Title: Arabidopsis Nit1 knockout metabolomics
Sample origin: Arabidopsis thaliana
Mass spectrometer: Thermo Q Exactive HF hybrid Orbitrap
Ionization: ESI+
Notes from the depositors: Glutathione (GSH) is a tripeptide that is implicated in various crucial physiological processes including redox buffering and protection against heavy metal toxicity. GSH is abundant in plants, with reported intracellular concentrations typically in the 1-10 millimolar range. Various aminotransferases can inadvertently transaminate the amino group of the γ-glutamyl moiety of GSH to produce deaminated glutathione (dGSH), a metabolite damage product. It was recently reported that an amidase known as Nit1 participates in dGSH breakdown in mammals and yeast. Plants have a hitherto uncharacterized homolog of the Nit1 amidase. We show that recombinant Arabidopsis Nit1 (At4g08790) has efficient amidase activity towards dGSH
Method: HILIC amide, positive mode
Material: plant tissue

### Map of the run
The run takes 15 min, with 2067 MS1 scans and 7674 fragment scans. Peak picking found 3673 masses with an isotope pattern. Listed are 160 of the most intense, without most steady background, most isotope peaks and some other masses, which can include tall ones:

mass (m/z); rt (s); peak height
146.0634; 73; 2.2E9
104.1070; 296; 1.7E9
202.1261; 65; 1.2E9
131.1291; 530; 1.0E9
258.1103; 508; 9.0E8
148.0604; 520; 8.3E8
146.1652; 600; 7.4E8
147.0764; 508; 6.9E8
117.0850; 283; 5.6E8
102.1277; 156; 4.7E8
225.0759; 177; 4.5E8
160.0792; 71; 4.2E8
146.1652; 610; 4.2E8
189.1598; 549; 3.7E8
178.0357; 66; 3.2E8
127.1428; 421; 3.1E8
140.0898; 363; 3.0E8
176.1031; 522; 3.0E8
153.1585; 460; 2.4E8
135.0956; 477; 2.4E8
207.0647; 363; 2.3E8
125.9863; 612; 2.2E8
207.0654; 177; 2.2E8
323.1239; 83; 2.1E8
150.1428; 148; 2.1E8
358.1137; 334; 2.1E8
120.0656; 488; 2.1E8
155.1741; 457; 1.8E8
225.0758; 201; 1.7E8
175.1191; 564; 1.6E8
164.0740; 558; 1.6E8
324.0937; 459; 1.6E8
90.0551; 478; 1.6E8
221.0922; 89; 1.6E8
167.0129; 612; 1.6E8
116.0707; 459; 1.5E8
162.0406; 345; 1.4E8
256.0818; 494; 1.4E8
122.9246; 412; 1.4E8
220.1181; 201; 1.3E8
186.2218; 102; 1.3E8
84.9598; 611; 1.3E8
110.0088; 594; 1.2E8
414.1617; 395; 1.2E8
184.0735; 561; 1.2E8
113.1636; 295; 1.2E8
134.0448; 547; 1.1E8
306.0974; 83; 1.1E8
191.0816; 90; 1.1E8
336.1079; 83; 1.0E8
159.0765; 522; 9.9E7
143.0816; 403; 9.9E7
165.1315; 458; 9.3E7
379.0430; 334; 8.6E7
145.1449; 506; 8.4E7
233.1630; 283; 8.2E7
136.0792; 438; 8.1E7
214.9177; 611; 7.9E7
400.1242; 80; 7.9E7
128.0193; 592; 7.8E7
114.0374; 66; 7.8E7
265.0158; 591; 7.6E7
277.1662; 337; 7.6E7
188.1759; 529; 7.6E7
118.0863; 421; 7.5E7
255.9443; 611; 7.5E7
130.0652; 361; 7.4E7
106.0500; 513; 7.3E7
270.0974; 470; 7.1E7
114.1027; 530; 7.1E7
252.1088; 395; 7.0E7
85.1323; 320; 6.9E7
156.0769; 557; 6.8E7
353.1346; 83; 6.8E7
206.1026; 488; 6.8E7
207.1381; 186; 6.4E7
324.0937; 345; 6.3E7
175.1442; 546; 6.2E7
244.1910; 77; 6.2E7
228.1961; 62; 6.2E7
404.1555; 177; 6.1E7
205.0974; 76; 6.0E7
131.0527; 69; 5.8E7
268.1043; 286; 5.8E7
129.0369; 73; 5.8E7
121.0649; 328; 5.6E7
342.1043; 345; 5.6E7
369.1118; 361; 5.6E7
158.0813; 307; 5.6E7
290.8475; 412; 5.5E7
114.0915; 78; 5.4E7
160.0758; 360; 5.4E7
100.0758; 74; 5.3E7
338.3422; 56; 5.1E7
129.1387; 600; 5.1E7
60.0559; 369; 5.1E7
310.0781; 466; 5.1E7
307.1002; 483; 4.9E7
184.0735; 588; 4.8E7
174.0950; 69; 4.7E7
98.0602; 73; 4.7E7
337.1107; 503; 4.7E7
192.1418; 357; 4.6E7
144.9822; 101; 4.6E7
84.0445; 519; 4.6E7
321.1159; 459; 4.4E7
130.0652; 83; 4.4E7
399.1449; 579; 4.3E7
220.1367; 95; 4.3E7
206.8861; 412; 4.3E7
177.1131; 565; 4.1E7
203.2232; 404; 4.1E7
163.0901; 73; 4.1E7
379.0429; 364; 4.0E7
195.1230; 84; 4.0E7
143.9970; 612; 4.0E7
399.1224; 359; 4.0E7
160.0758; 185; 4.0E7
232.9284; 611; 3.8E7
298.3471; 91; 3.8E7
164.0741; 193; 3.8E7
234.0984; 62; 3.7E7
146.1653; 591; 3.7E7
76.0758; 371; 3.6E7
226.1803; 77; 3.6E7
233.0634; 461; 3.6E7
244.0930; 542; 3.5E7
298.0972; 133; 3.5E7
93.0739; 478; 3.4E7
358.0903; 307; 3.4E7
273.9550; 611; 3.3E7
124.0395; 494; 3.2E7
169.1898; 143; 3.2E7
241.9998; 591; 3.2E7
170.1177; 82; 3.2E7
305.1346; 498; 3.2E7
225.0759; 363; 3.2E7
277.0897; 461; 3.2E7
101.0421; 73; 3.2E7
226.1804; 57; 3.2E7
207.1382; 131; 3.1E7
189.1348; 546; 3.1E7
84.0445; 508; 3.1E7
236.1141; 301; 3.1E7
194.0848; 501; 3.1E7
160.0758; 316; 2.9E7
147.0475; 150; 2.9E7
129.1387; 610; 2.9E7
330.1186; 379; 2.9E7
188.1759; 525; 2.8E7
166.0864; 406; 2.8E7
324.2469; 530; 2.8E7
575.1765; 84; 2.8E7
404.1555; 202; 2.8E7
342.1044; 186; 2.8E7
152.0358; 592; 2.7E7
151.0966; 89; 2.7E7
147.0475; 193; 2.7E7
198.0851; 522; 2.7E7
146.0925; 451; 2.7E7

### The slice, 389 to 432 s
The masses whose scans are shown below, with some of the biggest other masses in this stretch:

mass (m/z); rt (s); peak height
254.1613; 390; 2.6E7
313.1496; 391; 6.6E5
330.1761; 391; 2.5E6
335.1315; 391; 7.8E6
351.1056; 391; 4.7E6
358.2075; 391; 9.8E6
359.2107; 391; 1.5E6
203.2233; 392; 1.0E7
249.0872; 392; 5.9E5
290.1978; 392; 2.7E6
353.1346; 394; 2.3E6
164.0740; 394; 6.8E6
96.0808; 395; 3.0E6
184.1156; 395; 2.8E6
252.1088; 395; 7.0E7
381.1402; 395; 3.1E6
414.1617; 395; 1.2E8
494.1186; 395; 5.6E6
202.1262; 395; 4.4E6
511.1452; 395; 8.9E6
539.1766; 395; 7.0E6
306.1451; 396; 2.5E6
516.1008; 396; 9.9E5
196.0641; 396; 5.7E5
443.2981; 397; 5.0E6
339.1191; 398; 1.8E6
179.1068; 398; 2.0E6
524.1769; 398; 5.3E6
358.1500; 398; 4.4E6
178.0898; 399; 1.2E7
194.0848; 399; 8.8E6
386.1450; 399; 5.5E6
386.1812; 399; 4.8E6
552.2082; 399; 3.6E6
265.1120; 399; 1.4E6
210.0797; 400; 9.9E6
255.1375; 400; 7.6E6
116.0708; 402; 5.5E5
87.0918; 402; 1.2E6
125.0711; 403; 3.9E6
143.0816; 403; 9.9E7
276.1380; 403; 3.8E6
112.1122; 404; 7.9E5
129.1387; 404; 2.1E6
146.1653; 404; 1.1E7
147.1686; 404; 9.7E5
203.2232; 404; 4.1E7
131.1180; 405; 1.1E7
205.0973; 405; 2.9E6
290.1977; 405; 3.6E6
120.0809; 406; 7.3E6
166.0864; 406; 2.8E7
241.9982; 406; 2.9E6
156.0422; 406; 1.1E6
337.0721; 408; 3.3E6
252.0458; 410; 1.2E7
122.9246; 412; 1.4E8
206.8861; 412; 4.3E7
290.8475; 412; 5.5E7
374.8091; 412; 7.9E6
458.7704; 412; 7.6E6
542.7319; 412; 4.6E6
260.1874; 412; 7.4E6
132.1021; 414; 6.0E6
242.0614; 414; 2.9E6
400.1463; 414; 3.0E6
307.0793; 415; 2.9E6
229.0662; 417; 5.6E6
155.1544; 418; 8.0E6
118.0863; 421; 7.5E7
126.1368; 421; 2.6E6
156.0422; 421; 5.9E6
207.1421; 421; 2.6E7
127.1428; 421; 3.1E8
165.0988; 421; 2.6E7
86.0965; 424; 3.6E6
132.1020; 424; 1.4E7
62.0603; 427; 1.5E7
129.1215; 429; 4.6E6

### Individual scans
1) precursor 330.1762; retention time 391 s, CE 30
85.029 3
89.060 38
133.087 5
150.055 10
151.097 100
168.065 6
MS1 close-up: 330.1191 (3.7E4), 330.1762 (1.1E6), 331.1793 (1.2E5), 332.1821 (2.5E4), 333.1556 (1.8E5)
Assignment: The ion is C12H28NO9+. Class: Organooxygen compounds.
Assigned peaks: 89.060 C4H9O2+; 133.087 C6H13O3+; 150.055 C8H8NO2+; 151.097 C6H15O4+; 168.065 C8H10NO3+

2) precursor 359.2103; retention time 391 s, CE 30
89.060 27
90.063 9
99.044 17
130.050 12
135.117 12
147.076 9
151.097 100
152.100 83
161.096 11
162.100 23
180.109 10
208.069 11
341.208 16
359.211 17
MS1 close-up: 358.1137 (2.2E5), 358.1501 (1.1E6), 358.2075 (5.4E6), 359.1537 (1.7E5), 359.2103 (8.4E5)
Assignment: Small ions: 151.097 C6H15O4+, 147.076 C5H11N2O3+, 135.117 C10H15+, 130.050 C5H8NO3+, 99.044 C5H7O2+, 89.060 C4H9O2+. Possible markers: 89.060 (polyethylene glycol unit).

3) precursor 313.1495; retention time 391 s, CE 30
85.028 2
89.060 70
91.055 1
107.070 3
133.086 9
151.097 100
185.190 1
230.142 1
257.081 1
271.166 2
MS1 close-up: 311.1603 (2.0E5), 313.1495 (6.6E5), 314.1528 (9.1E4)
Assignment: Comes out with scan 1, and the two masses fit one molecule, C12H24O9, as [M+NH4]+ there and [M+H]+ here. That would make the ion C12H25O9+.
Ranked candidates for C12H24O9 [M+H]+: OCCOCCOCCOC1OC(CO)C(O)C(O)C1O (in silico): 0.20; something else: 0.80
Assigned peaks: 89.060 C4H9O2+; 133.086 C6H13O3+; 151.097 C6H15O4+

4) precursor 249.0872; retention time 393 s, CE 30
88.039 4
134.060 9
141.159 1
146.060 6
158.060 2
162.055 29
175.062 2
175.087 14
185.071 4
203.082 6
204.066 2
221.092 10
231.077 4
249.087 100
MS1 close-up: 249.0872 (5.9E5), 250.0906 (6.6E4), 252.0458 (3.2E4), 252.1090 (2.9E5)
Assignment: Likely formula C12H12N2O4 ([M+H]+, ion C12H13N2O4+).
Ranked candidates for C12H12N2O4 [M+H]+: 2-formamido-3-(5-hydroxy-1H-indol-3-yl)propanoic acid, O=CNC(Cc1c[nH]c2ccc(O)cc12)C(=O)O: 0.43; something else: 0.57
Assigned peaks: 88.039 C3H6NO2+; 134.060 C8H8NO+; 146.060 C9H8NO+; 158.060 C10H8NO+ loss of C2H5NO3; 162.055 C9H8NO2+ loss of C3H5NO2; 175.087 C10H11N2O+ loss of C2H2O3; 185.071 C11H9N2O+ loss of CH2O2 + H2O; 203.082 C11H11N2O2+ loss of CH2O2; 204.066 C11H10NO3+ loss of CH3NO; 221.092 C11H13N2O3+ loss of CO; 231.077 C12H11N2O3+ loss of H2O; 249.087 precursor

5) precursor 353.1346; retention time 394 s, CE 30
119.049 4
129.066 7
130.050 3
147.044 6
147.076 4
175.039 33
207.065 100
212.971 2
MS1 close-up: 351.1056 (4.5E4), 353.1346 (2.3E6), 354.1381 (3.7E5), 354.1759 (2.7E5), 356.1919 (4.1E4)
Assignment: Likely formula C16H20N2O7 ([M+H]+, ion C16H21N2O7+). Class: Carboxylic acids and derivatives.
Ranked candidates for C16H20N2O7 [M+H]+: COc1cc(C=CC(=O)NC(CCC(N)=O)C(=O)O)cc(OC)c1O (in silico): 0.22; something else: 0.78
Assigned peaks: 129.066 C5H9N2O2+; 147.044 C9H7O2+; 147.076 C5H11N2O3+; 175.039 C10H7O3+; 207.065 C11H11O4+

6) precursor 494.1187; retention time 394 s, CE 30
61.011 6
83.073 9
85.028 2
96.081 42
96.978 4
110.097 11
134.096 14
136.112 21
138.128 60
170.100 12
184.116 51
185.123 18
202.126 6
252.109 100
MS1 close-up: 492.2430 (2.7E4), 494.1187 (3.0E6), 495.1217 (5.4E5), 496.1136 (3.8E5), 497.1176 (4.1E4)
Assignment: [M+H]+ of C16H31NO10S3, probably (Methylsulfinyl)octyl glucosinolate, C[S+]([O-])CCCCCCCCC(=NOS(=O)(=O)O)SC1OC(CO)C(O)C(O)C1O. Class: Organooxygen compounds.
Ranked candidates for C16H31NO10S3 [M+H]+: (Methylsulfinyl)octyl glucosinolate, C[S+]([O-])CCCCCCCCC(=NOS(=O)(=O)O)SC1OC(CO)C(O)C(O)C1O: 0.80; something else: 0.20
Assigned peaks: 61.011 C2H5S+; 96.081 C6H10N+; 96.978 CH5OS2+; 110.097 C7H12N+; 134.096 C9H12N+; 136.112 C9H14N+; 138.128 C9H16N+; 170.100 C9H16NS+; 184.116 C10H18NS+; 202.126 C10H20NOS+

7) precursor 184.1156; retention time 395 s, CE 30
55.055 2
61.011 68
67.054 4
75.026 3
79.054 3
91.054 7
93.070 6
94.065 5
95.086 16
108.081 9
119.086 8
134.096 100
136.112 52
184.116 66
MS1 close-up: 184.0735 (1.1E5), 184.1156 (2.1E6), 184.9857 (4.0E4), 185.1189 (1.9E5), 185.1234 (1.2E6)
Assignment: Appears at about the same time as scan 6, which has this ion among its fragments, so it may be a piece formed before the scan. Going by this scan only: The ion is C10H18NS+.
Assigned peaks: 61.011 C2H5S+; 91.054 C7H7+; 93.070 C7H9+ loss of C3H9NS; 94.065 C6H8N+ loss of C4H10S; 95.086 C7H11+ loss of C3H7NS; 108.081 C7H10N+ loss of C3H8S; 119.086 C9H11+; 134.096 C9H12N+; 136.112 C9H14N+ loss of CH4S; 184.116 precursor

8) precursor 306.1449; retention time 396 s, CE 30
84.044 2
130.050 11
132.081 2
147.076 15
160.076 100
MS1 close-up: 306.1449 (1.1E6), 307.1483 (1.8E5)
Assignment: Likely formula C15H19N3O4 ([M+H]+, ion C15H20N3O4+). Class: Carboxylic acids and derivatives.
Ranked candidates for C15H19N3O4 [M+H]+: NC(=O)CCC(NCCc1c[nH]c2ccc(O)cc12)C(=O)O: 0.10; NC(CCC(=O)NCCc1c[nH]c2ccc(O)cc12)C(=O)O: 0.07; something else: 0.83
Assigned peaks: 130.050 C5H8NO3+; 147.076 C5H11N2O3+; 160.076 C10H10NO+

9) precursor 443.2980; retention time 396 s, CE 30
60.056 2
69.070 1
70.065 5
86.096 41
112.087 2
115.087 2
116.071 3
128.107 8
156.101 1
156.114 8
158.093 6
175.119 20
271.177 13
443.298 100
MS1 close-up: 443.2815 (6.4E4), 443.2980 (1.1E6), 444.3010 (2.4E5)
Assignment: Likely formula C20H38N6O5 ([M+H]+, ion C20H39N6O5+).
Assigned peaks: 70.065 C4H8N+; 86.096 C5H12N+; 112.087 C5H10N3+; 115.087 C5H11N2O+; 116.071 C5H10NO2+; 128.107 C7H14NO+; 156.114 C7H14N3O+; 158.093 C6H12N3O2+; 175.119 C6H15N4O2+; 271.177 C12H23N4O3+; 443.298 precursor

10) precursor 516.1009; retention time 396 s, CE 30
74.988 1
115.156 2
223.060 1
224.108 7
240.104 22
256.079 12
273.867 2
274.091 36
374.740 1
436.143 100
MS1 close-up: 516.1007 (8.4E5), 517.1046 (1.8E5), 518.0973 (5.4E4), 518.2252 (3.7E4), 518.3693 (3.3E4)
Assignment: Appears at about the same time as scan 6, and together they fit one molecule, C16H31NO10S3, as [M+H]+ there and [M+Na]+ here. [M+Na]+ of C16H31NO10S3, probably (Methylsulfinyl)octyl glucosinolate, C[S+]([O-])CCCCCCCCC(=NOS(=O)(=O)O)SC1OC(CO)C(O)C(O)C1O. Class: Organooxygen compounds. This ion alone may not settle the call.
Assigned peaks: 240.104 C10H19NNaO2S+; 436.143 C16H31NNaO7S2+ loss of SO3

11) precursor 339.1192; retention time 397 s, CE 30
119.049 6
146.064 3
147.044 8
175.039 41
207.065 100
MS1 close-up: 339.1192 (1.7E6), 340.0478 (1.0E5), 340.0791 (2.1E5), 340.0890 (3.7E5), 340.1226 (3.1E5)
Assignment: Likely formula C15H18N2O7 ([M+H]+, ion C15H19N2O7+).
Ranked candidates for C15H18N2O7 [M+H]+: COc1cc(C=CC(=O)NC(CC(N)=O)C(=O)O)cc(OC)c1O (in silico): 0.17; something else: 0.83
Assigned peaks: 119.049 C8H7O+; 147.044 C9H7O2+; 175.039 C10H7O3+; 207.065 C11H11O4+

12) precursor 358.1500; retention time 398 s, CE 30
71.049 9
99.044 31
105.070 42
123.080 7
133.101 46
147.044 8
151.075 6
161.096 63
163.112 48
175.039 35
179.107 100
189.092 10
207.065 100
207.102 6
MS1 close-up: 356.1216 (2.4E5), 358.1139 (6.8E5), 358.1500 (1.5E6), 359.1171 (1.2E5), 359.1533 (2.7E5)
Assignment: Likely formula C16H20O8 ([M+NH4]+, ion C16H24NO8+).
Assigned peaks: 71.049 C4H7O+; 99.044 C5H7O2+; 105.070 C8H9+; 123.080 C8H11O+; 133.101 C10H13+; 147.044 C9H7O2+; 151.075 C9H11O2+; 161.096 C11H13O+; 163.112 C11H15O+; 175.039 C10H7O3+; 179.107 C11H15O2+; 189.092 C12H13O2+; 207.065 C11H11O4+; 207.102 C12H15O3+

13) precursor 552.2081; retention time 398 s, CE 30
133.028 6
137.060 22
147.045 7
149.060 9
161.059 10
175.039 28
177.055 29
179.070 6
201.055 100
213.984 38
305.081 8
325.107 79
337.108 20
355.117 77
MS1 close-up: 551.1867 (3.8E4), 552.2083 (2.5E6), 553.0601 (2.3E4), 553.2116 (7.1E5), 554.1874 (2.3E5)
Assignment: Likely formula C26H30O12 ([M+NH4]+, ion C26H34NO12+).
Assigned peaks: 133.028 C8H5O2+; 137.060 C8H9O2+; 147.045 C9H7O2+; 149.060 C9H9O2+; 161.059 C10H9O2+; 175.039 C10H7O3+; 177.055 C10H9O3+; 179.070 C10H11O3+; 201.055 C12H9O3+; 325.107 C19H17O5+; 355.117 C20H19O6+

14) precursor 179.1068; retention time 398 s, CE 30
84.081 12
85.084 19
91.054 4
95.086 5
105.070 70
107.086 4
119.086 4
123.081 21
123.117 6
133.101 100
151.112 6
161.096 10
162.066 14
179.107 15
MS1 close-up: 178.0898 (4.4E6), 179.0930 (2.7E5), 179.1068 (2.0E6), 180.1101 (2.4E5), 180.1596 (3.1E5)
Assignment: The ion is best explained as C11H15O2+.
Assigned peaks: 95.086 C7H11+ loss of C4H4O2; 105.070 C8H9+ loss of C3H6O2; 107.086 C8H11+ loss of C3H4O2; 119.086 C9H11+ loss of C2H4O2; 123.081 C8H11O+ loss of C3H4O; 123.117 C9H15+ loss of C2O2; 133.101 C10H13+ loss of CH2O2; 151.112 C10H15O+ loss of CO; 161.096 C11H13O+ loss of H2O; 179.107 precursor

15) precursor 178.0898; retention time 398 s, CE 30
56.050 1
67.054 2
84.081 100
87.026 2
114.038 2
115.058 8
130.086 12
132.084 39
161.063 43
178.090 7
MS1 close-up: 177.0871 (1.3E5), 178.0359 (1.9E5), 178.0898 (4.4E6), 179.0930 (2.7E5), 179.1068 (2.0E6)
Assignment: Likely formula C7H15NO2S ([M+H]+, ion C7H16NO2S+). Class: Carboxylic acids and derivatives.
Ranked candidates for C7H15NO2S [M+H]+: Dihomomethionine, CSCCCCC(N)C(=O)O: 0.19; something else: 0.81
Assigned peaks: 84.081 C5H10N+ loss of C2H6O2S; 115.058 C6H11S+ loss of CH5NO2; 130.086 C6H12NO2+ loss of CH4S; 132.084 C6H14NS+ loss of CH2O2; 161.063 C7H13O2S+ loss of NH3; 178.090 precursor

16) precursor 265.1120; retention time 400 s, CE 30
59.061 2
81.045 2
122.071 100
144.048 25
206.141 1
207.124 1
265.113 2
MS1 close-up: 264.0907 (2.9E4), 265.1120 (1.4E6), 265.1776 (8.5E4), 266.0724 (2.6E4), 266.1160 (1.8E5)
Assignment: The ion is C12H17N4OS+. Class: Diazines.
Assigned peaks: 122.071 C6H8N3+; 144.048 C6H10NOS+; 265.113 precursor

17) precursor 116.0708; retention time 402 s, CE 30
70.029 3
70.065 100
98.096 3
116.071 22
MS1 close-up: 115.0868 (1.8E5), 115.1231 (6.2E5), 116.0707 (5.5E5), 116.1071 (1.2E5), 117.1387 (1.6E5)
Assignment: Likely formula C5H9NO2 ([M+H]+, ion C5H10NO2+). Class: Carboxylic acids and derivatives.
Ranked candidates for C5H9NO2 [M+H]+: Proline, O=C(O)C1CCCN1: 0.36; something else: 0.64
Assigned peaks: 70.065 C4H8N+ loss of CH2O2; 116.071 precursor

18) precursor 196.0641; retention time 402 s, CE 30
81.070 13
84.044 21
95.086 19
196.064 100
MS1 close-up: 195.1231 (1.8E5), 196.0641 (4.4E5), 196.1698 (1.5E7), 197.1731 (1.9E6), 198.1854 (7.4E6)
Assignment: [M+H]+ of C6H13NO4S, probably MES, O=S(=O)(O)CCN1CCOCC1. A better scan would help confirm this. The spectrum may be mixed.
Ranked candidates for C6H13NO4S [M+H]+: MES, O=S(=O)(O)CCN1CCOCC1: 0.88; something else: 0.12
Assigned peaks: 81.070 C6H9+; 84.044 C4H6NO+; 196.064 precursor

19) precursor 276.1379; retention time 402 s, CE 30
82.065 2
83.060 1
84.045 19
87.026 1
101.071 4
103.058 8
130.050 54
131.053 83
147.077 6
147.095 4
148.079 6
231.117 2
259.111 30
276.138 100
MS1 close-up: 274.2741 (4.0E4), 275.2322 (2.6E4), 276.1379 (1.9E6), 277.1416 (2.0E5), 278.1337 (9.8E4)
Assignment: Tentative composition C11H22N3O3S+.
Assigned peaks: 84.045 C4H6NO+; 101.071 C4H9N2O+; 103.058 C5H11S+; 130.050 C5H8NO3+; 131.053 C6H11OS+; 147.077 C5H11N2O3+; 147.095 C6H15N2S+; 148.079 C6H14NOS+; 259.111 C11H19N2O3S+ loss of NH3; 276.138 precursor

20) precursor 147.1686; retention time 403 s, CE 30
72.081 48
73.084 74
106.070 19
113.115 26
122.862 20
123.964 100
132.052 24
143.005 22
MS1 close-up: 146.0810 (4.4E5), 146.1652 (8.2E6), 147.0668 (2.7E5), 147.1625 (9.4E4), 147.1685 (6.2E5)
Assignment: The ion is C7H20N3+. The selected precursor is its M+1 isotope peak. The spectrum may be mixed.

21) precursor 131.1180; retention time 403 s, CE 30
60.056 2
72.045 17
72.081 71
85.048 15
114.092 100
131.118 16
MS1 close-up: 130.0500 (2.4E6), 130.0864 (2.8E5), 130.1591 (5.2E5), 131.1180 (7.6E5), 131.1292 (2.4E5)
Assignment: Best structure, with high confidence: N-acetylputrescine, CC(=O)NCCCCN (C6H14N2O, [M+H]+). Class: Carboximidic acids and derivatives.
Ranked candidates for C6H14N2O [M+H]+: N-acetylputrescine, CC(=O)NCCCCN: 0.99; something else: 0.01
Assigned peaks: 72.045 C3H6NO+ loss of C3H9N; 72.081 C4H10N+ loss of C2H5NO; 114.092 C6H12NO+ loss of NH3; 131.118 precursor

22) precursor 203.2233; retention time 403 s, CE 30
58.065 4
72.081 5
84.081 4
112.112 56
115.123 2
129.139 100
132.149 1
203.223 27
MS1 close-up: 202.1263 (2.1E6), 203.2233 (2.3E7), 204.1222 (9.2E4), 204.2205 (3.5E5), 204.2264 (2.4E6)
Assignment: Likely formula C10H26N4 ([M+H]+, ion C10H27N4+). Class: Organonitrogen compounds.
Assigned peaks: 58.065 C3H8N+; 72.081 C4H10N+; 129.139 C7H17N2+ loss of C3H10N2; 203.223 precursor

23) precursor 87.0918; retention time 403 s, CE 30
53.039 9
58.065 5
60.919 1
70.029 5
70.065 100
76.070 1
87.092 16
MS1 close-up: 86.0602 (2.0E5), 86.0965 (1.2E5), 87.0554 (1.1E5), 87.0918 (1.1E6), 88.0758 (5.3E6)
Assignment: Tentative composition C4H11N2+. The call may need more than this one scan.
Ranked candidates for C4H10N2 [M+H]+: 2-methylprop-1-ene-1,1-diamine, CC(C)=C(N)N: 0.08; 1-imino-2-methylpropan-2-amine, CC(C)(N)C=N: 0.03; but-3-ene-1,1-diamine, C=CCC(N)N: 0.03; 2-(methylideneamino)propan-2-amine, C=NC(C)(C)N: 0.03; something else: 0.83
Assigned peaks: 58.065 C3H8N+ loss of CH3N; 70.065 C4H8N+ loss of NH3; 87.092 precursor

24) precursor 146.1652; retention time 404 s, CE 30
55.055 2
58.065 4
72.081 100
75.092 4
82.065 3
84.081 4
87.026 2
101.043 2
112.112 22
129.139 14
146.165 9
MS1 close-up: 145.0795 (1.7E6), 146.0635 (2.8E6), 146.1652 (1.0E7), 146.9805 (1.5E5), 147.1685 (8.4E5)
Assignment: spermidine, C7H19N3, [M+H]+, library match (level 2). SMILES NCCCCNCCCN. Compound class: Organonitrogen compounds.
Assigned peaks: 55.055 C4H7+; 58.065 C3H8N+ loss of C4H12N2; 72.081 C4H10N+ loss of C3H10N2; 75.092 C3H11N2+ loss of C4H9N; 129.139 C7H17N2+ loss of NH3; 146.165 precursor

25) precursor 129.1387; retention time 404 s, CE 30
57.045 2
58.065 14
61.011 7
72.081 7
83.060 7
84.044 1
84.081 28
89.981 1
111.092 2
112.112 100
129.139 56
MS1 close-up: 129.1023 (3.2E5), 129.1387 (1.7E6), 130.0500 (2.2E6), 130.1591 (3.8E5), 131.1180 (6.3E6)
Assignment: Comes out with scan 24, and the two masses fit one molecule, C7H19N3, as [M+H]+ there and [M+H-NH3]+ here. So this ion is probably C7H17N2+.
Assigned peaks: 58.065 C3H8N+ loss of C4H9N; 72.081 C4H10N+ loss of C3H7N; 84.081 C5H10N+ loss of C2H7N; 112.112 C7H14N+ loss of NH3; 129.139 precursor

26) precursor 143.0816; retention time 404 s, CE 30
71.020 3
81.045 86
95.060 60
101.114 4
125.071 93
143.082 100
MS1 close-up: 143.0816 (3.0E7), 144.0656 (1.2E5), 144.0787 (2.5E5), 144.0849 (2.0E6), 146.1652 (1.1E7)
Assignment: Likely formula C6H10N2O2 ([M+H]+, ion C6H11N2O2+).
Assigned peaks: 81.045 C4H5N2+ loss of C2H6O2; 95.060 C5H7N2+ loss of CH4O2; 125.071 C6H9N2O+ loss of H2O; 143.082 precursor

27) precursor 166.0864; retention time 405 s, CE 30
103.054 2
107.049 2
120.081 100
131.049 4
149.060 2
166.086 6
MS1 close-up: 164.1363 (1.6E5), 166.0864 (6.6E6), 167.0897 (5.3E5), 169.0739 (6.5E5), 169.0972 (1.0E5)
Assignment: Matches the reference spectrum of Phenylalanine. Formula C9H11NO2, ion [M+H]+, structure NC(Cc1ccccc1)C(=O)O. Compound class: Organic acids and derivatives / Carboxylic acids and derivatives.
Assigned peaks: 103.054 C8H7+ loss of CH5NO2; 107.049 C7H7O+ loss of C2H5NO; 120.081 C8H10N+ loss of CH2O2; 131.049 C9H7O+ loss of H2O + NH3; 149.060 C9H9O2+ loss of NH3; 166.086 precursor

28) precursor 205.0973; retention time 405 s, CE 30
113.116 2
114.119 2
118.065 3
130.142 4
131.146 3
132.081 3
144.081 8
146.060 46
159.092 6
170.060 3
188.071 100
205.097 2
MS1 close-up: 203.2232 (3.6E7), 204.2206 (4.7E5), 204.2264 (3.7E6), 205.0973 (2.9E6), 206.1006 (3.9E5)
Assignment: Putatively Tryptophan (C11H12N2O2, [M+H]+): NC(Cc1c[nH]c2ccccc12)C(=O)O The spectrum does not separate it from O=C(O)CNCc1c[nH]c2ccccc12. Compound class: Organoheterocyclic compounds / Indoles and derivatives.
Assigned peaks: 118.065 C8H8N+ loss of C3H5NO2; 132.081 C9H10N+ loss of C2H3NO2; 144.081 C10H10N+ loss of CH3NO2; 146.060 C9H8NO+ loss of C2H5NO; 159.092 C10H11N2+ loss of CH2O2; 170.060 C11H8NO+ loss of H2O + NH3; 188.071 C11H10NO2+ loss of NH3; 205.097 precursor

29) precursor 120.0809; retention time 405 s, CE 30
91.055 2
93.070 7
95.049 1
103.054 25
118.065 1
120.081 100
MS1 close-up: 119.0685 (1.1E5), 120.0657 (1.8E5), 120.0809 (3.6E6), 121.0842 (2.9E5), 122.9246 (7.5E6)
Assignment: Elutes with scan 27, which has this ion among its fragments, so it may be a piece broken off in the ion source. Without that clue: The ion is C8H10N+.
Assigned peaks: 91.055 C7H7+ loss of CH3N; 93.070 C7H9+ loss of HCN; 103.054 C8H7+ loss of NH3; 120.081 precursor

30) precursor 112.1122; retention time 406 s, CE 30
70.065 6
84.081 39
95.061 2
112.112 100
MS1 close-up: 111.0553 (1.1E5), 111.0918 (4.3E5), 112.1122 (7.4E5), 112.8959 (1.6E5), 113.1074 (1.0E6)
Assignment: The ion is C7H14N+. Possibly formed in the source.
Assigned peaks: 70.065 C4H8N+ loss of C3H6; 84.081 C5H10N+ loss of C2H4; 112.112 precursor

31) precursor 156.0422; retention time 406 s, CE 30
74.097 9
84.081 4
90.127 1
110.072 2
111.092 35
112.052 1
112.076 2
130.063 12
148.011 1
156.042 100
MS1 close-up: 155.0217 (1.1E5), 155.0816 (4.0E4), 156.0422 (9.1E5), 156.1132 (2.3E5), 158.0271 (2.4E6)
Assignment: Unknown.

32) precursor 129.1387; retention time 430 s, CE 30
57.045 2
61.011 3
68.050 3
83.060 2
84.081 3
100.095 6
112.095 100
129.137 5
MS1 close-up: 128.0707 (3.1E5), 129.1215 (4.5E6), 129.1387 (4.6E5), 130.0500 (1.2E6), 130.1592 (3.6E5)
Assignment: This mass peaks at the same time as that of scan 24, and together they fit one molecule, C7H19N3, as [M+H]+ there and [M+H-NH3]+ here. The ion is then C7H17N2+.

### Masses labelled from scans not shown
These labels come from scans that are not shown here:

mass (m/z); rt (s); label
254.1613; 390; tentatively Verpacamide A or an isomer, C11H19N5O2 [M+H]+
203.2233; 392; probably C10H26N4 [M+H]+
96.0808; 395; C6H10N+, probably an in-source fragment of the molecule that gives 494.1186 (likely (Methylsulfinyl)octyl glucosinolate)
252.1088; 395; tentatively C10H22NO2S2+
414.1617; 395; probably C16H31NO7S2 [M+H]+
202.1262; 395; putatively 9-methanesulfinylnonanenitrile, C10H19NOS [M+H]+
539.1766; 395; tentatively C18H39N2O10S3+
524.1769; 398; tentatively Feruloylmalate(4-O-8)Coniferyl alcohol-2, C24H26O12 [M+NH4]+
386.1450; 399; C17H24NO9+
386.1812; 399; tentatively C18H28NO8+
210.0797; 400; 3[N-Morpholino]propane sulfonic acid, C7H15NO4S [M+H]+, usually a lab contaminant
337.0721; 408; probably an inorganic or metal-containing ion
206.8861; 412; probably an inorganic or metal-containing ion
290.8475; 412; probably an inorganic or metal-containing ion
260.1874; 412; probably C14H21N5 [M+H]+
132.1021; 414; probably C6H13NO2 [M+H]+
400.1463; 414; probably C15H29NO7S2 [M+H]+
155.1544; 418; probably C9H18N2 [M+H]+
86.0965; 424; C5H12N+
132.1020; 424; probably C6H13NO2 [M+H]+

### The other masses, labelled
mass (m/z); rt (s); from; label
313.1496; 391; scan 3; probably C12H24O9 [M+H]+
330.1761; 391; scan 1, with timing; probably [M+NH4]+ of the molecule that gives 313.1496 (C12H24O9)
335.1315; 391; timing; probably [M+Na]+ of the molecule that gives 313.1496 (C12H24O9)
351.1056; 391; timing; probably [M+K]+ of the molecule that gives 313.1496 (C12H24O9)
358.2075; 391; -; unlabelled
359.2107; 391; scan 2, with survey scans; probably an isotope peak of 358.2075
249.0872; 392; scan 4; probably C12H12N2O4 [M+H]+
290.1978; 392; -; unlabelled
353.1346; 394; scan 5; probably C16H20N2O7 [M+H]+
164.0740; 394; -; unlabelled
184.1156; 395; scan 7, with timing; C10H18NS+, probably an in-source fragment of the molecule that gives 494.1186 (likely (Methylsulfinyl)octyl glucosinolate)
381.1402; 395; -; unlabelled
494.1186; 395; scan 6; likely (Methylsulfinyl)octyl glucosinolate, C16H31NO10S3 [M+H]+
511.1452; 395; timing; probably [M+NH4]+ of the molecule that gives 494.1186 (likely (Methylsulfinyl)octyl glucosinolate)
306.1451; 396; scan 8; probably C15H19N3O4 [M+H]+
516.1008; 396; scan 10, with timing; probably [M+Na]+ of the molecule that gives 494.1186 (likely (Methylsulfinyl)octyl glucosinolate)
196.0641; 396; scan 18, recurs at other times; likely MES, C6H13NO4S [M+H]+ (the spectrum may be mixed), usually a lab contaminant (perhaps background, or a peak's tail)
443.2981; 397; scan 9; probably C20H38N6O5 [M+H]+
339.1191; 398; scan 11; probably C15H18N2O7 [M+H]+
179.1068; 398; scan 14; C11H15O2+
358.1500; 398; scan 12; probably C16H20O8 [M+NH4]+
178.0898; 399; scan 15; probably C7H15NO2S [M+H]+
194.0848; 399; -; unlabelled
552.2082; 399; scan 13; probably C26H30O12 [M+NH4]+
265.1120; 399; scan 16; C12H17N4OS+
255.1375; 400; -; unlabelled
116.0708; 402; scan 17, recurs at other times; probably C5H9NO2 [M+H]+ (perhaps background, or a peak's tail)
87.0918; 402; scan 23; tentatively C4H11N2+
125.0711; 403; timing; probably [M+H-H2O]+ of the molecule that gives 143.0816 (C6H10N2O2)
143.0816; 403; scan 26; probably C6H10N2O2 [M+H]+
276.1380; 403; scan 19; tentatively C11H22N3O3S+
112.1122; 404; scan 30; C7H14N+
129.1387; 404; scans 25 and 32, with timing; probably [M+H-NH3]+ of the molecule that gives 146.1653 (putatively spermidine)
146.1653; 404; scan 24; putatively spermidine, C7H19N3 [M+H]+
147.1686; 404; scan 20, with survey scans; probably an isotope peak of 146.1653
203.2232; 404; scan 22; probably C10H26N4 [M+H]+
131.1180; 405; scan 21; N-acetylputrescine, C6H14N2O [M+H]+
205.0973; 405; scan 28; putatively Tryptophan or an isomer, C11H12N2O2 [M+H]+
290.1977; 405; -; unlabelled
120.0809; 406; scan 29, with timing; C8H10N+, probably an in-source fragment of the molecule that gives 166.0864 (putatively Phenylalanine)
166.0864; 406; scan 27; putatively Phenylalanine, C9H11NO2 [M+H]+
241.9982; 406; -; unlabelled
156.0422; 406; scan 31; unlabelled
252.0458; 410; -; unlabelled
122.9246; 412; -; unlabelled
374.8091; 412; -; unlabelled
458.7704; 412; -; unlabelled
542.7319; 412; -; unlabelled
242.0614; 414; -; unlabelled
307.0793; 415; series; likely a PEG-type polymer or detergent, in a series with steps of C2H4O
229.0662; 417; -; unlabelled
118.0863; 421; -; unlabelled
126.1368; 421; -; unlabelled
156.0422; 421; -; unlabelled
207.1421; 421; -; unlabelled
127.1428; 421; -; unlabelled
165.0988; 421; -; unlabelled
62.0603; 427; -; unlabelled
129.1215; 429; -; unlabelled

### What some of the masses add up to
- At 391 s, 4 masses probably come from one molecule, C12H24O9: 313.1496 [M+H]+, 335.1315 [M+Na]+, 330.1761 [M+NH4]+ and 351.1056 [M+K]+.
- At 395 s, 5 masses probably come from one molecule, likely (Methylsulfinyl)octyl glucosinolate (C16H31NO10S3): 494.1186 [M+H]+, 516.1008 [M+Na]+, 511.1452 [M+NH4]+, 96.0808 fragment and 184.1156 fragment.
- At 403 s, 2 masses probably come from one molecule, C6H10N2O2: 143.0816 [M+H]+ and 125.0711 [M+H-H2O]+.
- At 404 s, 2 masses probably come from one molecule, putatively spermidine (C7H19N3): 146.1653 [M+H]+ and 129.1387 [M+H-NH3]+.
- At 406 s, 2 masses probably come from one molecule, putatively Phenylalanine (C9H11NO2): 166.0864 [M+H]+ and 120.0809 fragment.